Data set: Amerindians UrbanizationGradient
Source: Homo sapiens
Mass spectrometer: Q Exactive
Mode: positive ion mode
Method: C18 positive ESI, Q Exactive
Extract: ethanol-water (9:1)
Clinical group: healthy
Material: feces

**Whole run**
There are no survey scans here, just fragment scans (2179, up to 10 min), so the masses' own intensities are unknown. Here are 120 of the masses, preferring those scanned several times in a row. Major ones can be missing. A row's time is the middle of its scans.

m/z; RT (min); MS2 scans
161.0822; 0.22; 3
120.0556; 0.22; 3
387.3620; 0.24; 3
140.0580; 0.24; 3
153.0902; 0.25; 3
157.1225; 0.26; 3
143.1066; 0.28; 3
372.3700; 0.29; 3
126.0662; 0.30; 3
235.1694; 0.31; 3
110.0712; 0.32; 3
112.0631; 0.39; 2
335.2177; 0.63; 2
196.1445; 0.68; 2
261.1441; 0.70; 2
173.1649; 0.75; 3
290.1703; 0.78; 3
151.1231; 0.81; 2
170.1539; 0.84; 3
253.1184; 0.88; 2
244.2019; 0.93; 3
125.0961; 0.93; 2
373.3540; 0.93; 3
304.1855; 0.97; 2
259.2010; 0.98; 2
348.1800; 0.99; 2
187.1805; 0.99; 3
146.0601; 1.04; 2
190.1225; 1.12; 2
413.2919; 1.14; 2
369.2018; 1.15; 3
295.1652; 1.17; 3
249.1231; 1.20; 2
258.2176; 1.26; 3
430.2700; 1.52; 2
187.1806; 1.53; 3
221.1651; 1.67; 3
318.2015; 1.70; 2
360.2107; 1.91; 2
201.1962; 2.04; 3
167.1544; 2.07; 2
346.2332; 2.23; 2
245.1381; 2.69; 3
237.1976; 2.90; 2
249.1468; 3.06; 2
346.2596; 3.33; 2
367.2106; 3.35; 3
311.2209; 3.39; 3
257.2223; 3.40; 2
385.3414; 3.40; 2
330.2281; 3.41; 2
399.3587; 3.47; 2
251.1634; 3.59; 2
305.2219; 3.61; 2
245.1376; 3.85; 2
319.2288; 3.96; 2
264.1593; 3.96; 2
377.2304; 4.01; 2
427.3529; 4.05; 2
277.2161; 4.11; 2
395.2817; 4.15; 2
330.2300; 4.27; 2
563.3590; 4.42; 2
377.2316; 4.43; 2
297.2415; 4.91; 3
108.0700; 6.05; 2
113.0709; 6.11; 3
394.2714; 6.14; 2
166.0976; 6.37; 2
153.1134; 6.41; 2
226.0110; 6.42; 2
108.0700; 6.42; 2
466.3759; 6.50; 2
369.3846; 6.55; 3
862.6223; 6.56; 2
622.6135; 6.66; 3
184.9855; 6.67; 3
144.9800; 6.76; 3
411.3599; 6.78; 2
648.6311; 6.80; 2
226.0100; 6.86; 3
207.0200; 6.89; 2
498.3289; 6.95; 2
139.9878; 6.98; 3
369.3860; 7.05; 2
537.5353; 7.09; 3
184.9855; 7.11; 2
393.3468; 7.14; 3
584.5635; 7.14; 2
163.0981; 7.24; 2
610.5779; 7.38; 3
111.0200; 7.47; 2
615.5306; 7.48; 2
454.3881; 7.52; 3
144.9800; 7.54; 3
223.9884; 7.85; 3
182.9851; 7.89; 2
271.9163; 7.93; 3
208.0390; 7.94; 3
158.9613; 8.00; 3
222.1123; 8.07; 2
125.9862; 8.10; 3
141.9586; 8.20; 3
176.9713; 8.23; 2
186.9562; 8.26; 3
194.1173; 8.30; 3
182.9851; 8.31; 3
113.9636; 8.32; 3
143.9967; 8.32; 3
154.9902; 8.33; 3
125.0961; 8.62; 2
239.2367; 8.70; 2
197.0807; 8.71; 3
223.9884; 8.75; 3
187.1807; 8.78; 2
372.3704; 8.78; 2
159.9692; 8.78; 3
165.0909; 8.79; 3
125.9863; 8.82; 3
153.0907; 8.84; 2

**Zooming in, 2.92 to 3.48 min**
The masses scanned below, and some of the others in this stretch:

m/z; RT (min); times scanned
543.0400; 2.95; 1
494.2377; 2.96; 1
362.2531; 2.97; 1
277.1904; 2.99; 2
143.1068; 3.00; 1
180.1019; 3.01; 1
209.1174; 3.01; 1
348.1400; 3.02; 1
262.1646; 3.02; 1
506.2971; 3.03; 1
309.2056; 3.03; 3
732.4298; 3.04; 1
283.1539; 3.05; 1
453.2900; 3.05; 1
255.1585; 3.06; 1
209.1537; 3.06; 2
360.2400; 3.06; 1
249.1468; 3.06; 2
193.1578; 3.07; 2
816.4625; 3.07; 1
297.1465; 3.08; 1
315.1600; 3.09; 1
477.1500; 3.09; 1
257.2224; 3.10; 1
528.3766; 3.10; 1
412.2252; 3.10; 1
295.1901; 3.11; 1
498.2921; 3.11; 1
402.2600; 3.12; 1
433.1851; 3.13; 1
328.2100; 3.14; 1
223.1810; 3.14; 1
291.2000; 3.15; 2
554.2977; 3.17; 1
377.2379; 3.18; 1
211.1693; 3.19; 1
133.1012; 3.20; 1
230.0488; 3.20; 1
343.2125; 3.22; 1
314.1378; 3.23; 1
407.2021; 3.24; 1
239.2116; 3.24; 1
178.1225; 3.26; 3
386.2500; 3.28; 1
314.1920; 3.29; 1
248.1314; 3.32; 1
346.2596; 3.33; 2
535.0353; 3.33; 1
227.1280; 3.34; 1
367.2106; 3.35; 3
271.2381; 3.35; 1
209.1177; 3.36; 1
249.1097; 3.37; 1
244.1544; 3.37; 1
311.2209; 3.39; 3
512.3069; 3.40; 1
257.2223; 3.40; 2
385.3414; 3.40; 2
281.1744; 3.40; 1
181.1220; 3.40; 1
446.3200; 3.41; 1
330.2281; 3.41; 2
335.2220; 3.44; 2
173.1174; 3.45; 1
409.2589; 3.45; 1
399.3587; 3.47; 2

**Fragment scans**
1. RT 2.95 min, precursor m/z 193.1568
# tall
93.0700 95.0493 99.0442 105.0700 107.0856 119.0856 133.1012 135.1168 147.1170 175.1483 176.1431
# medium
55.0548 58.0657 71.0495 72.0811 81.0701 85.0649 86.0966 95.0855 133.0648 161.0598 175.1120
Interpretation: Low-mass fragments fit 147.1170 C11H15+, 135.1168 C10H15+, 133.1012 C10H13+, 119.0856 C9H11+, 95.0855 C7H11+, 86.0966 C5H12N+, 72.0811 C4H10N+, 71.0495 C4H7O+, 58.0657 C3H8N+, 55.0548 C4H7+. Often a marker: 86.0966 (leucine or isoleucine immonium); isomers are possible. No formula scored well. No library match.

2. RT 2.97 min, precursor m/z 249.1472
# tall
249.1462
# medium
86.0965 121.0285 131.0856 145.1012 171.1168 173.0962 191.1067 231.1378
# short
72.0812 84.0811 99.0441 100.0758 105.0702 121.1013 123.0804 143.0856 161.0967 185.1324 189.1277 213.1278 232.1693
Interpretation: Precursor loses H2O to 231.1378, CH2O2 + H2O to 185.1324. Low-mass fragments fit 171.1168 C13H15+, 145.1012 C11H13+, 143.0856 C11H11+, 131.0856 C10H11+, 105.0702 C8H9+, 86.0965 C5H12N+, 84.0811 C5H10N+, 72.0812 C4H10N+. Often a marker: 86.0965 (leucine or isoleucine immonium), 84.0811 (lysine or pipecolate immonium); isomers are possible. No formula scored well. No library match.

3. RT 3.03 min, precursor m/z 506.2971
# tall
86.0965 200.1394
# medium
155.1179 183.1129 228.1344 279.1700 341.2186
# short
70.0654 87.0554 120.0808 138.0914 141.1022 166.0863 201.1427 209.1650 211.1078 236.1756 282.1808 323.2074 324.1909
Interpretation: Ion C25H40N5O6+, likely [M+H]+ of C25H39N5O6; structure open.
Fragment ions:
m/z 341.2186 C16H29N4O4+ (C9H11NO2 lost)
m/z 282.1808 C14H24N3O3+
m/z 279.1700 C15H23N2O3+
m/z 228.1344 C10H18N3O3+
m/z 200.1394 C9H18N3O2+
m/z 183.1129 C9H15N2O2+
m/z 166.0863 C9H12NO2+
m/z 155.1179 C8H15N2O+
m/z 141.1022 C7H13N2O+
m/z 120.0808 C8H10N+
m/z 86.0965 C5H12N+

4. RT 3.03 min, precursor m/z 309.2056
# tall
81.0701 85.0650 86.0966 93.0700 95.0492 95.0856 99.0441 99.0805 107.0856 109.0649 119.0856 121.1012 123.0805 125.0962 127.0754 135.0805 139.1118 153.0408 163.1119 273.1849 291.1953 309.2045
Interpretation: Precursor loses H2O to 291.1953, 2 H2O to 273.1849. Low-mass fragments fit 119.0856 C9H11+, 107.0856 C8H11+, 95.0856 C7H11+, 93.0700 C7H9+, 86.0966 C5H12N+, 81.0701 C6H9+. Often a marker: 86.0966 (leucine or isoleucine immonium); isomers are possible. No formula scored well. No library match.

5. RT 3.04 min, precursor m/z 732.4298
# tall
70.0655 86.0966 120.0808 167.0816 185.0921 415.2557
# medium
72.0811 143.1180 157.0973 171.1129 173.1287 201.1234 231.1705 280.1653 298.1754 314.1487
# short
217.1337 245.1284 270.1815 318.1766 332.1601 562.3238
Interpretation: Ion C36H58N7O9+, likely [M+H]+ of C36H57N7O9; structure open.
Fragment ions:
m/z 562.3238 C28H44N5O7+ (C8H14N2O2 lost)
m/z 415.2557 C19H35N4O6+
m/z 332.1601 C17H22N3O4+
m/z 318.1766 C12H24N5O5+
m/z 298.1754 C14H24N3O4+
m/z 280.1653 C14H22N3O3+
m/z 270.1815 C13H24N3O3+
m/z 245.1284 C14H17N2O2+
m/z 231.1705 C11H23N2O3+
m/z 217.1337 C13H17N2O+
m/z 201.1234 C9H17N2O3+
m/z 185.0921 C8H13N2O3+
m/z 173.1287 C8H17N2O2+
m/z 171.1129 C8H15N2O2+
m/z 167.0816 C8H11N2O2+
m/z 157.0973 C7H13N2O2+
m/z 143.1180 C7H15N2O+
m/z 120.0808 C8H10N+
m/z 86.0966 C5H12N+
m/z 72.0811 C4H10N+
m/z 70.0655 C4H8N+

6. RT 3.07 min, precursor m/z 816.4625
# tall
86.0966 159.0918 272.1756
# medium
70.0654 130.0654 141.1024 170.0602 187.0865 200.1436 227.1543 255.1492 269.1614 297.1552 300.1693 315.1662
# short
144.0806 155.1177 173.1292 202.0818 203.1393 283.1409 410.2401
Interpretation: Ion C39H62N9O10+, likely [M+H]+ of C39H61N9O10; structure open.
Fragment ions:
m/z 272.1756 C16H22N3O+
m/z 269.1614 C12H21N4O3+
m/z 255.1492 C16H19N2O+
m/z 227.1543 C15H19N2+
m/z 203.1393 C9H19N2O3+
m/z 202.0818 C7H12N3O4+
m/z 200.1436 C14H18N+
m/z 187.0865 C11H11N2O+
m/z 173.1292 C8H17N2O2+
m/z 170.0602 C11H8NO+
m/z 159.0918 C10H11N2+
m/z 155.1177 C8H15N2O+
m/z 144.0806 C10H10N+
m/z 141.1024 C7H13N2O+
m/z 130.0654 C9H8N+
m/z 86.0966 C5H12N+
m/z 70.0654 C4H8N+

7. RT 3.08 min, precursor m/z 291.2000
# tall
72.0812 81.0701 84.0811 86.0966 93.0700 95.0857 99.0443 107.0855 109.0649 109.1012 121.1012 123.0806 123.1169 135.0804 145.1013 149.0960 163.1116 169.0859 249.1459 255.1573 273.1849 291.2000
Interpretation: Low-mass fragments fit 86.0966 C5H12N+, 84.0811 C5H10N+, 81.0701 C6H9+, 72.0812 C4H10N+. Often a marker: 86.0966 (leucine or isoleucine immonium), 84.0811 (lysine or pipecolate immonium); isomers are possible. No formula scored well. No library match.

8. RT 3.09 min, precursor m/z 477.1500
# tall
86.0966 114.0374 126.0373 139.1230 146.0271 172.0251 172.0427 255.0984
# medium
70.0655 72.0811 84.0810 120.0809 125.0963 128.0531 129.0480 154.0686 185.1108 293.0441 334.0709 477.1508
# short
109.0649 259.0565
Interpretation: Low-mass fragments fit 172.0251 C6H6NO5+, 139.1230 C8H15N2+, 120.0809 C8H10N+, 86.0966 C5H12N+, 84.0810 C5H10N+, 72.0811 C4H10N+, 70.0655 C4H8N+. Often a marker: 120.0809 (phenylalanine immonium), 86.0966 (leucine or isoleucine immonium), 84.0810 (lysine or pipecolate immonium); isomers are possible. No formula scored well. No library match.

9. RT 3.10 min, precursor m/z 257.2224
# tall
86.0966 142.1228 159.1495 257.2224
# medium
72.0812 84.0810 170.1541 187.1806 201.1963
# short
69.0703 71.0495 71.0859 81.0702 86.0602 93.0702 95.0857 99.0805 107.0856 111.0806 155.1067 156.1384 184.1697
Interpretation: Ion C14H29N2O2+, likely [M+H]+ of C14H28N2O2; structure open.
Fragment ions:
m/z 257.2224 C14H29N2O2+ precursor
m/z 201.1963 C11H25N2O+ (C3H4O lost)
m/z 187.1806 C10H23N2O+ (C4H6O lost)
m/z 184.1697 C11H22NO+ (C3H7NO lost)
m/z 170.1541 C10H20NO+ (C4H9NO lost)
m/z 159.1495 C8H19N2O+ (C6H10O lost)
m/z 142.1228 C8H16NO+ (C6H13NO lost)
m/z 107.0856 C8H11+
m/z 99.0805 C6H11O+ (C8H18N2O lost)
m/z 95.0857 C7H11+ (C7H18N2O2 lost)
m/z 86.0966 C5H12N+ (C9H17NO2 lost)
m/z 86.0602 C4H8NO+ (C10H21NO lost)
m/z 84.0810 C5H10N+ (C9H19NO2 lost)
m/z 81.0702 C6H9+ (C8H20N2O2 lost)
m/z 72.0812 C4H10N+ (C10H19NO2 lost)
m/z 71.0859 C5H11+ (C9H18N2O2 lost)
Candidates for C14H28N2O2 [M+H]+, with the chance of each:
22% N-[5-(propanoylamino)pentyl]hexanamide, CCCCCC(=O)NCCCCCNC(=O)CC
20% 2-ethyl-N-[2-(2-ethylbutanoylamino)ethyl]butanamide, CCC(CC)C(=O)NCCNC(=O)C(CC)CC
58% other

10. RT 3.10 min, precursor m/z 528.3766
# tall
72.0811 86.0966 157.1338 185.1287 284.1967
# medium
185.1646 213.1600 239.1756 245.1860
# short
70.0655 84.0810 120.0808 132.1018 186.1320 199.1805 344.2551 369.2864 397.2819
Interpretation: Ion C26H50N5O6+, likely [M+H]+ of C26H49N5O6; structure open. Likely class: Carboxylic acids and derivatives.
Fragment ions:
m/z 397.2819 C20H37N4O4+ (C6H13NO2 lost)
m/z 369.2864 C19H37N4O3+ (C7H13NO3 lost)
m/z 284.1967 C14H26N3O3+
m/z 245.1860 C12H25N2O3+
m/z 239.1756 C13H23N2O2+
m/z 213.1600 C11H21N2O2+
m/z 185.1646 C10H21N2O+
m/z 185.1287 C9H17N2O2+
m/z 157.1338 C8H17N2O+
m/z 86.0966 C5H12N+
m/z 72.0811 C4H10N+
m/z 70.0655 C4H8N+

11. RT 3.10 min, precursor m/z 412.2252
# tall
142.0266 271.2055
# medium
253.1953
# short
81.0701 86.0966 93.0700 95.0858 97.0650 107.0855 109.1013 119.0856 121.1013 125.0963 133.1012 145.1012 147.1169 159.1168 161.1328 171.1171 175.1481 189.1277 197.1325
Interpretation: C21H34NO5P, [M+H]+, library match (level 2). SMILES C(CN)OP(=O)(O)OC1CCC2(C)C(=CCC3C4CCC(=O)C4(C)CCC32)C1.
Fragment ions:
m/z 271.2055 C19H27O+ from *C1CCC2(C)C(=CCC3C4CCC(=O)C4(C)CCC32)C1
m/z 253.1953 C19H25+
m/z 197.1325 C15H17+
m/z 189.1277 C13H17O+
m/z 175.1481 C13H19+
m/z 171.1171 C13H15+
m/z 161.1328 C12H17+
m/z 159.1168 C12H15+
m/z 147.1169 C11H15+
m/z 145.1012 C11H13+
m/z 142.0266 C2H9NO4P+
m/z 133.1012 C10H13+
m/z 119.0856 C9H11+
m/z 109.1013 C8H13+
m/z 107.0855 C8H11+
m/z 97.0650 C6H9O+
m/z 95.0858 C7H11+
m/z 93.0700 C7H9+
m/z 81.0701 C6H9+

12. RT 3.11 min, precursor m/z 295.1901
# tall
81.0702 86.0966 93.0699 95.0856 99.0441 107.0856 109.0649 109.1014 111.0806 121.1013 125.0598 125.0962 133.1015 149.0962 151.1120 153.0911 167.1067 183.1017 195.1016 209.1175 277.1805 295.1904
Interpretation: Precursor loses H2O to 277.1805. Low-mass fragments fit 133.1015 C10H13+, 109.1014 C8H13+, 107.0856 C8H11+, 95.0856 C7H11+, 93.0699 C7H9+, 86.0966 C5H12N+, 81.0702 C6H9+. Often a marker: 86.0966 (leucine or isoleucine immonium); isomers are possible. No formula scored well. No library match.

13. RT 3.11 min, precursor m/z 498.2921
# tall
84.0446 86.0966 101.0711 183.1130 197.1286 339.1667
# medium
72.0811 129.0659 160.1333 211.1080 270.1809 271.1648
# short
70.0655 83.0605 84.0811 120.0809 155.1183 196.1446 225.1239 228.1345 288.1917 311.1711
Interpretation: Ion C23H40N5O7+, likely [M+H]+ of C23H39N5O7; structure open.
Fragment ions:
m/z 339.1667 C15H23N4O5+ (C8H17NO2 lost)
m/z 271.1648 C13H23N2O4+
m/z 270.1809 C13H24N3O3+
m/z 228.1345 C10H18N3O3+
m/z 225.1239 C11H17N2O3+
m/z 211.1080 C10H15N2O3+
m/z 197.1286 C10H17N2O2+
m/z 183.1130 C9H15N2O2+
m/z 160.1333 C8H18NO2+
m/z 129.0659 C5H9N2O2+
m/z 101.0711 C4H9N2O+
m/z 86.0966 C5H12N+
m/z 84.0446 C4H6NO+
m/z 72.0811 C4H10N+
m/z 70.0655 C4H8N+

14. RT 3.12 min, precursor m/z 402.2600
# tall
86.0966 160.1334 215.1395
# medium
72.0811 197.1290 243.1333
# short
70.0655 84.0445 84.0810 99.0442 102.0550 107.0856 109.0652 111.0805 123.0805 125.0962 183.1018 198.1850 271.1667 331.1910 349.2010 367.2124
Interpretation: Ion C19H36N3O6+, likely [M+H]+ of C19H35N3O6; structure open. Likely class: Polypeptides.
Fragment ions:
m/z 271.1667 C13H23N2O4+ (C6H13NO2 lost)
m/z 243.1333 C11H19N2O4+ (C8H17NO2 lost)
m/z 215.1395 C10H19N2O3+ (C9H17NO3 lost)
m/z 198.1850 C12H24NO+
m/z 197.1290 C10H17N2O2+
m/z 183.1018 C10H15O3+
m/z 160.1334 C8H18NO2+
m/z 125.0962 C8H13O+
m/z 123.0805 C8H11O+
m/z 111.0805 C7H11O+
m/z 109.0652 C7H9O+
m/z 107.0856 C8H11+
m/z 102.0550 C4H8NO2+
m/z 99.0442 C5H7O2+
m/z 86.0966 C5H12N+
m/z 84.0810 C5H10N+
m/z 84.0445 C4H6NO+
m/z 72.0811 C4H10N+
m/z 70.0655 C4H8N+

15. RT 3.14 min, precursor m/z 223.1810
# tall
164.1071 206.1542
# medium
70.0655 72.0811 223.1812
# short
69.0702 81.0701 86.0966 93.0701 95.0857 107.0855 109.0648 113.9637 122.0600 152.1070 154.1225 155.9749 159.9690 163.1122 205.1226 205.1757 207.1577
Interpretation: Ion C13H23N2O+, likely [M+H]+ of C13H22N2O; structure open.
Fragment ions:
m/z 223.1812 C13H23N2O+ precursor
m/z 206.1542 C13H20NO+ (NH3 lost)
m/z 164.1071 C10H14NO+ (C3H9N lost)
m/z 163.1122 C11H15O+ (C2H8N2 lost)
m/z 154.1225 C9H16NO+ (C4H7N lost)
m/z 152.1070 C9H14NO+ (C4H9N lost)
m/z 122.0600 C7H8NO+ (C6H15N lost)
m/z 86.0966 C5H12N+ (C8H11NO lost)
m/z 72.0811 C4H10N+ (C9H13NO lost)
m/z 70.0655 C4H8N+ (C9H15NO lost)

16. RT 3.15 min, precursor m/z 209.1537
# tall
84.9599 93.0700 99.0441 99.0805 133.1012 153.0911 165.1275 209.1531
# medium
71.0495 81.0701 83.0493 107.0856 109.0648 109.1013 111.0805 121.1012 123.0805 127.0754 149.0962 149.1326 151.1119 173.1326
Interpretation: The ion is best explained as C13H21O2+.
Fragment ions:
m/z 209.1531 C13H21O2+ precursor
m/z 173.1326 C13H17+ (2 H2O lost)
m/z 165.1275 C11H17O+ (C2H4O lost)
m/z 153.0911 C9H13O2+ (C4H8 lost)
m/z 151.1119 C10H15O+ (C3H6O lost)
m/z 149.1326 C11H17+ (C2H4O2 lost)
m/z 149.0962 C10H13O+ (C3H8O lost)
m/z 133.1012 C10H13+ (C3H8O2 lost)
m/z 127.0754 C7H11O2+ (C6H10 lost)
m/z 123.0805 C8H11O+ (C5H10O lost)
m/z 111.0805 C7H11O+ (C6H10O lost)
m/z 109.1013 C8H13+ (C5H8O2 lost)
m/z 109.0648 C7H9O+ (C6H12O lost)
m/z 107.0856 C8H11+ (C5H10O2 lost)
m/z 99.0805 C6H11O+ (C7H10O lost)
m/z 99.0441 C5H7O2+ (C8H14 lost)
m/z 93.0700 C7H9+ (C6H12O2 lost)
m/z 83.0493 C5H7O+ (C8H14O lost)
m/z 81.0701 C6H9+ (C7H12O2 lost)
m/z 71.0495 C4H7O+ (C9H14O lost)

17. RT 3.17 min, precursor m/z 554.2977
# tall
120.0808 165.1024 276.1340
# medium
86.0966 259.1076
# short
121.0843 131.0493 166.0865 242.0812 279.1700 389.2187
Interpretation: Ion C29H40N5O6+, likely [M+H]+ of C29H39N5O6; structure open.
Fragment ions:
m/z 389.2187 C20H29N4O4+ (C9H11NO2 lost)
m/z 279.1700 C15H23N2O3+
m/z 276.1340 C14H18N3O3+
m/z 259.1076 C14H15N2O3+
m/z 242.0812 C14H12NO3+
m/z 166.0865 C9H12NO2+
m/z 165.1024 C9H13N2O+
m/z 120.0808 C8H10N+
m/z 86.0966 C5H12N+
Candidates for C29H39N5O6 [M+H]+, with the chance of each:
11% CC(C)CC(NC(=O)C(CCC(N)=O)NC(=O)C(N)Cc1ccccc1)C(=O)NC(Cc1ccccc1)C(=O)O (in silico)
6% CCC(C)C(NC(=O)C(CCC(N)=O)NC(=O)C(N)Cc1ccccc1)C(=O)NC(Cc1ccccc1)C(=O)O (in silico)
83% other

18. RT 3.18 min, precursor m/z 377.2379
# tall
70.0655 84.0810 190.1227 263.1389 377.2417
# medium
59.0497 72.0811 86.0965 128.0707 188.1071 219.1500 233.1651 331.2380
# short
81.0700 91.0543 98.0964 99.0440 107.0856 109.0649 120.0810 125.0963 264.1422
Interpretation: Low-mass fragments fit 120.0810 C8H10N+, 107.0856 C8H11+, 98.0964 C6H12N+, 91.0543 C7H7+, 86.0965 C5H12N+, 84.0810 C5H10N+, 72.0811 C4H10N+, 70.0655 C4H8N+, 59.0497 C3H7O+. Often a marker: 84.0810 (lysine or pipecolate immonium), 70.0655 (proline immonium); isomers are possible. No formula scored well. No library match.

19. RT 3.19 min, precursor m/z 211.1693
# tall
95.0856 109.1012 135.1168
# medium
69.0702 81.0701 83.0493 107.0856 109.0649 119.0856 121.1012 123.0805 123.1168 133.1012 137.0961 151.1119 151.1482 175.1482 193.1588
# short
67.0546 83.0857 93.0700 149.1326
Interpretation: Composition C13H23O2+; not identified further.
Fragment ions:
m/z 193.1588 C13H21O+ (H2O lost)
m/z 175.1482 C13H19+ (2 H2O lost)
m/z 151.1482 C11H19+ (C2H4O2 lost)
m/z 151.1119 C10H15O+ (C3H8O lost)
m/z 149.1326 C11H17+ (C2H6O2 lost)
m/z 137.0961 C9H13O+ (C4H10O lost)
m/z 135.1168 C10H15+ (C3H8O2 lost)
m/z 133.1012 C10H13+
m/z 123.1168 C9H15+ (C4H8O2 lost)
m/z 123.0805 C8H11O+ (C5H12O lost)
m/z 109.1012 C8H13+ (C5H10O2 lost)
m/z 109.0649 C7H9O+ (C6H14O lost)
m/z 107.0856 C8H11+ (C5H12O2 lost)
m/z 95.0856 C7H11+ (C6H12O2 lost)
m/z 93.0700 C7H9+ (C6H14O2 lost)
m/z 83.0857 C6H11+ (C7H12O2 lost)
m/z 83.0493 C5H7O+ (C8H16O lost)
m/z 81.0701 C6H9+ (C7H14O2 lost)
m/z 69.0702 C5H9+ (C8H14O2 lost)
m/z 67.0546 C5H7+ (C8H16O2 lost)

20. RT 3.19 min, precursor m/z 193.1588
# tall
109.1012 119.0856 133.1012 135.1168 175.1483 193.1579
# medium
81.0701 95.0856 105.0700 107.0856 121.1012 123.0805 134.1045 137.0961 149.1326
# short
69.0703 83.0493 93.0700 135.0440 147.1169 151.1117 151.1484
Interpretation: Composition C13H21O+; not identified further.
Fragment ions:
m/z 193.1579 C13H21O+ precursor
m/z 175.1483 C13H19+ (H2O lost)
m/z 151.1484 C11H19+ (C2H2O lost)
m/z 151.1117 C10H15O+ (C3H6 lost)
m/z 149.1326 C11H17+ (C2H4O lost)
m/z 147.1169 C11H15+ (C2H6O lost)
m/z 137.0961 C9H13O+ (C4H8 lost)
m/z 135.1168 C10H15+ (C3H6O lost)
m/z 133.1012 C10H13+ (C3H8O lost)
m/z 123.0805 C8H11O+ (C5H10 lost)
m/z 119.0856 C9H11+ (C4H10O lost)
m/z 109.1012 C8H13+ (C5H8O lost)
m/z 107.0856 C8H11+ (C5H10O lost)
m/z 105.0700 C8H9+ (C5H12O lost)
m/z 95.0856 C7H11+ (C6H10O lost)
m/z 93.0700 C7H9+ (C6H12O lost)
m/z 83.0493 C5H7O+ (C8H14 lost)
m/z 81.0701 C6H9+ (C7H12O lost)
m/z 69.0703 C5H9+ (C8H12O lost)

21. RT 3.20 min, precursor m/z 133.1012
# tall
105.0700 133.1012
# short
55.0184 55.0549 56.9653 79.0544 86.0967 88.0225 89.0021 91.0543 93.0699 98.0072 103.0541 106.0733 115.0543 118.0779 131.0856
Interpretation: Composition C10H13+; not identified further.
Fragment ions:
m/z 133.1012 C10H13+ precursor
m/z 105.0700 C8H9+ (C2H4 lost)
m/z 91.0543 C7H7+ (C3H6 lost)
m/z 79.0544 C6H7+ (C4H6 lost)

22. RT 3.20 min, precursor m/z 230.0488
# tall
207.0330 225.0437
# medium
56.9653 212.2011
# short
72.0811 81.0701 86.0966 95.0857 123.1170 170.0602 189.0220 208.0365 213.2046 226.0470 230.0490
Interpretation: Reads as siloxane background ion.

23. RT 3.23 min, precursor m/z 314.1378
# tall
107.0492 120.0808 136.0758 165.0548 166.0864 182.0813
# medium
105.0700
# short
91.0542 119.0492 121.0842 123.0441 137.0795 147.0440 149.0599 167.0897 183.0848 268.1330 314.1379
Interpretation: Composition C18H20NO4+; not identified further.
Fragment ions:
m/z 314.1379 C18H20NO4+ precursor
m/z 268.1330 C17H18NO2+ (CH2O2 lost)
m/z 182.0813 C9H12NO3+ (C9H8O lost)
m/z 166.0864 C9H12NO2+ (C9H8O2 lost)
m/z 165.0548 C9H9O3+ (C9H11NO lost)
m/z 147.0440 C9H7O2+ (C9H13NO2 lost)
m/z 136.0758 C8H10NO+ (C10H10O3 lost)
m/z 123.0441 C7H7O2+ (C11H13NO2 lost)
m/z 120.0808 C8H10N+ (C10H10O4 lost)
m/z 107.0492 C7H7O+
m/z 105.0700 C8H9+

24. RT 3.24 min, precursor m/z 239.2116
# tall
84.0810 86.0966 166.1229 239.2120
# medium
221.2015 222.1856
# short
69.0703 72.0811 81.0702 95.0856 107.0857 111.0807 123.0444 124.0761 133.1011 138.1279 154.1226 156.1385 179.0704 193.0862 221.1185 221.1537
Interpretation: Composition C14H27N2O+; not identified further.
Fragment ions:
m/z 239.2120 C14H27N2O+ precursor
m/z 222.1856 C14H24NO+ (NH3 lost)
m/z 221.2015 C14H25N2+ (H2O lost)
m/z 166.1229 C10H16NO+ (C4H11N lost)
m/z 156.1385 C9H18NO+ (C5H9N lost)
m/z 124.0761 C7H10NO+ (C7H17N lost)
m/z 111.0807 C7H11O+ (C7H16N2 lost)
m/z 86.0966 C5H12N+ (C9H15NO lost)
m/z 84.0810 C5H10N+ (C9H17NO lost)
m/z 72.0811 C4H10N+ (C10H17NO lost)
m/z 69.0703 C5H9+ (C9H18N2O lost)

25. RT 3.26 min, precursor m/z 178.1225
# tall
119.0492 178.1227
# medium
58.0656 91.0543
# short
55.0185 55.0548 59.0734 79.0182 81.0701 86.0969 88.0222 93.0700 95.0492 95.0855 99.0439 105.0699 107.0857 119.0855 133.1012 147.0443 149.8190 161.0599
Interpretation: Composition C11H16NO+; not identified further.
Fragment ions:
m/z 178.1227 C11H16NO+ precursor
m/z 119.0492 C8H7O+ (C3H9N lost)
m/z 91.0543 C7H7+ (C4H9NO lost)
m/z 58.0656 C3H8N+ (C8H8O lost)
Candidates for C11H16NO [M]+, with the chance of each:
16% (2-formylphenyl)methyl-trimethylazanium, C[N+](C)(C)Cc1ccccc1C=O
9% trimethyl(phenacyl)azanium, C[N+](C)(C)CC(=O)c1ccccc1
6% (3-formylphenyl)methyl-trimethylazanium, C[N+](C)(C)Cc1cccc(C=O)c1
69% other

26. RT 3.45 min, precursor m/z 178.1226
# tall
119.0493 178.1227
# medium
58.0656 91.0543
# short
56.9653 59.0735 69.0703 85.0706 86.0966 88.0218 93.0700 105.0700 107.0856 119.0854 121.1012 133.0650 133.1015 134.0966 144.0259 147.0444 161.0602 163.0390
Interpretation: Composition C11H16NO+; not identified further.
Fragment ions:
m/z 178.1227 C11H16NO+ precursor
m/z 119.0854 C9H11+ (C2H5NO lost)
m/z 119.0493 C8H7O+ (C3H9N lost)
m/z 91.0543 C7H7+ (C4H9NO lost)
m/z 58.0656 C3H8N+ (C8H8O lost)
Candidates for C11H16NO [M]+, with the chance of each:
16% (2-formylphenyl)methyl-trimethylazanium, C[N+](C)(C)Cc1ccccc1C=O
9% trimethyl(phenacyl)azanium, C[N+](C)(C)CC(=O)c1ccccc1
6% (3-formylphenyl)methyl-trimethylazanium, C[N+](C)(C)Cc1cccc(C=O)c1
69% other

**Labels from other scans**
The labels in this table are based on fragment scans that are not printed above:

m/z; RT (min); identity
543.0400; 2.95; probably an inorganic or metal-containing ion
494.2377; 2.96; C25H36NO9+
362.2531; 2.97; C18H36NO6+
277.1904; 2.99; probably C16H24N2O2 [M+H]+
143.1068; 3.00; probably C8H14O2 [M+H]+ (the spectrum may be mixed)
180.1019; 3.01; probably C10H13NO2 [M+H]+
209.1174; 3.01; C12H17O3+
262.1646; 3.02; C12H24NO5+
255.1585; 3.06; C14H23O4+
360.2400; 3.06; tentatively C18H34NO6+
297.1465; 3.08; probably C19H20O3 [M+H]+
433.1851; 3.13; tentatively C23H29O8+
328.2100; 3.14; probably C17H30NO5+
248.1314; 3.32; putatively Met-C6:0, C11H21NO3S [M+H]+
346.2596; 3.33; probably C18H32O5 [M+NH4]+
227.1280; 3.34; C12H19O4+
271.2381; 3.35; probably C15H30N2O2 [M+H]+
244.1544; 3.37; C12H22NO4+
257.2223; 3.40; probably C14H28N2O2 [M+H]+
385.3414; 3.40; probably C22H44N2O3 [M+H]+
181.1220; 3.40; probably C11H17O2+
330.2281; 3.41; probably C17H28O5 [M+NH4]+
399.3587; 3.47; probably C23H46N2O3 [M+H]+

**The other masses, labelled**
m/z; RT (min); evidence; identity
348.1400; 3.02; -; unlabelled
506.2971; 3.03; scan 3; probably C25H39N5O6 [M+H]+
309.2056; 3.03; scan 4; unlabelled
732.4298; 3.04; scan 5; probably C36H57N7O9 [M+H]+
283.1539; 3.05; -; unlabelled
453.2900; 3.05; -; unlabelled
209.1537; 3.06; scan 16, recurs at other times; C13H21O2+ (perhaps background, or a peak's tail)
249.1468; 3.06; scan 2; unlabelled
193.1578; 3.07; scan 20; C13H21O+
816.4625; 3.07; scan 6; probably C39H61N9O10 [M+H]+
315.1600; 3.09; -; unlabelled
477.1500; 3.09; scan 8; unlabelled
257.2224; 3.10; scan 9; probably C14H28N2O2 [M+H]+
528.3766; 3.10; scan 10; probably C26H49N5O6 [M+H]+
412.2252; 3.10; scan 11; putatively CC12CCC3C(CC=C4CC(OP(=O)(O)OCCN)CCC43C)C1CCC2=O, C21H34NO5P [M+H]+
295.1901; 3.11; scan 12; unlabelled
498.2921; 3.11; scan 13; probably C23H39N5O7 [M+H]+
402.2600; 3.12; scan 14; probably C19H35N3O6 [M+H]+
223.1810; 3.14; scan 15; probably C13H22N2O [M+H]+
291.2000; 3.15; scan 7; unlabelled
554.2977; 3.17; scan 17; probably C29H39N5O6 [M+H]+
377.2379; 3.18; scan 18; unlabelled
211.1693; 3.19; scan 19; C13H23O2+
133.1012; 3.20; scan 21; C10H13+
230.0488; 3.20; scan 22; probably a siloxane background ion
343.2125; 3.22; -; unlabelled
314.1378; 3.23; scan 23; C18H20NO4+
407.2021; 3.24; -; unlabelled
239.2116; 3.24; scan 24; C14H27N2O+
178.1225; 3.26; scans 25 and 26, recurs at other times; C11H16NO+ (perhaps background, or a peak's tail)
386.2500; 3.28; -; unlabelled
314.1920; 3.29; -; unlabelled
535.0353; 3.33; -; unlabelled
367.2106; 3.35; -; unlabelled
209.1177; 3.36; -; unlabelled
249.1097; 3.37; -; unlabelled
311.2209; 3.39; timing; probably [M+H-H2O]+ of the molecule that gives 346.2596 (C18H32O5)
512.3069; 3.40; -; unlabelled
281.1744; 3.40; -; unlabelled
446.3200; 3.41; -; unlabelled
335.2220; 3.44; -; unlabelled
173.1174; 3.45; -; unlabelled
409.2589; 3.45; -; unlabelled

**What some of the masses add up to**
- At 3.33 min, 2 masses probably come from one molecule, C18H32O5: 346.2596 [M+NH4]+ and 311.2209 [M+H-H2O]+.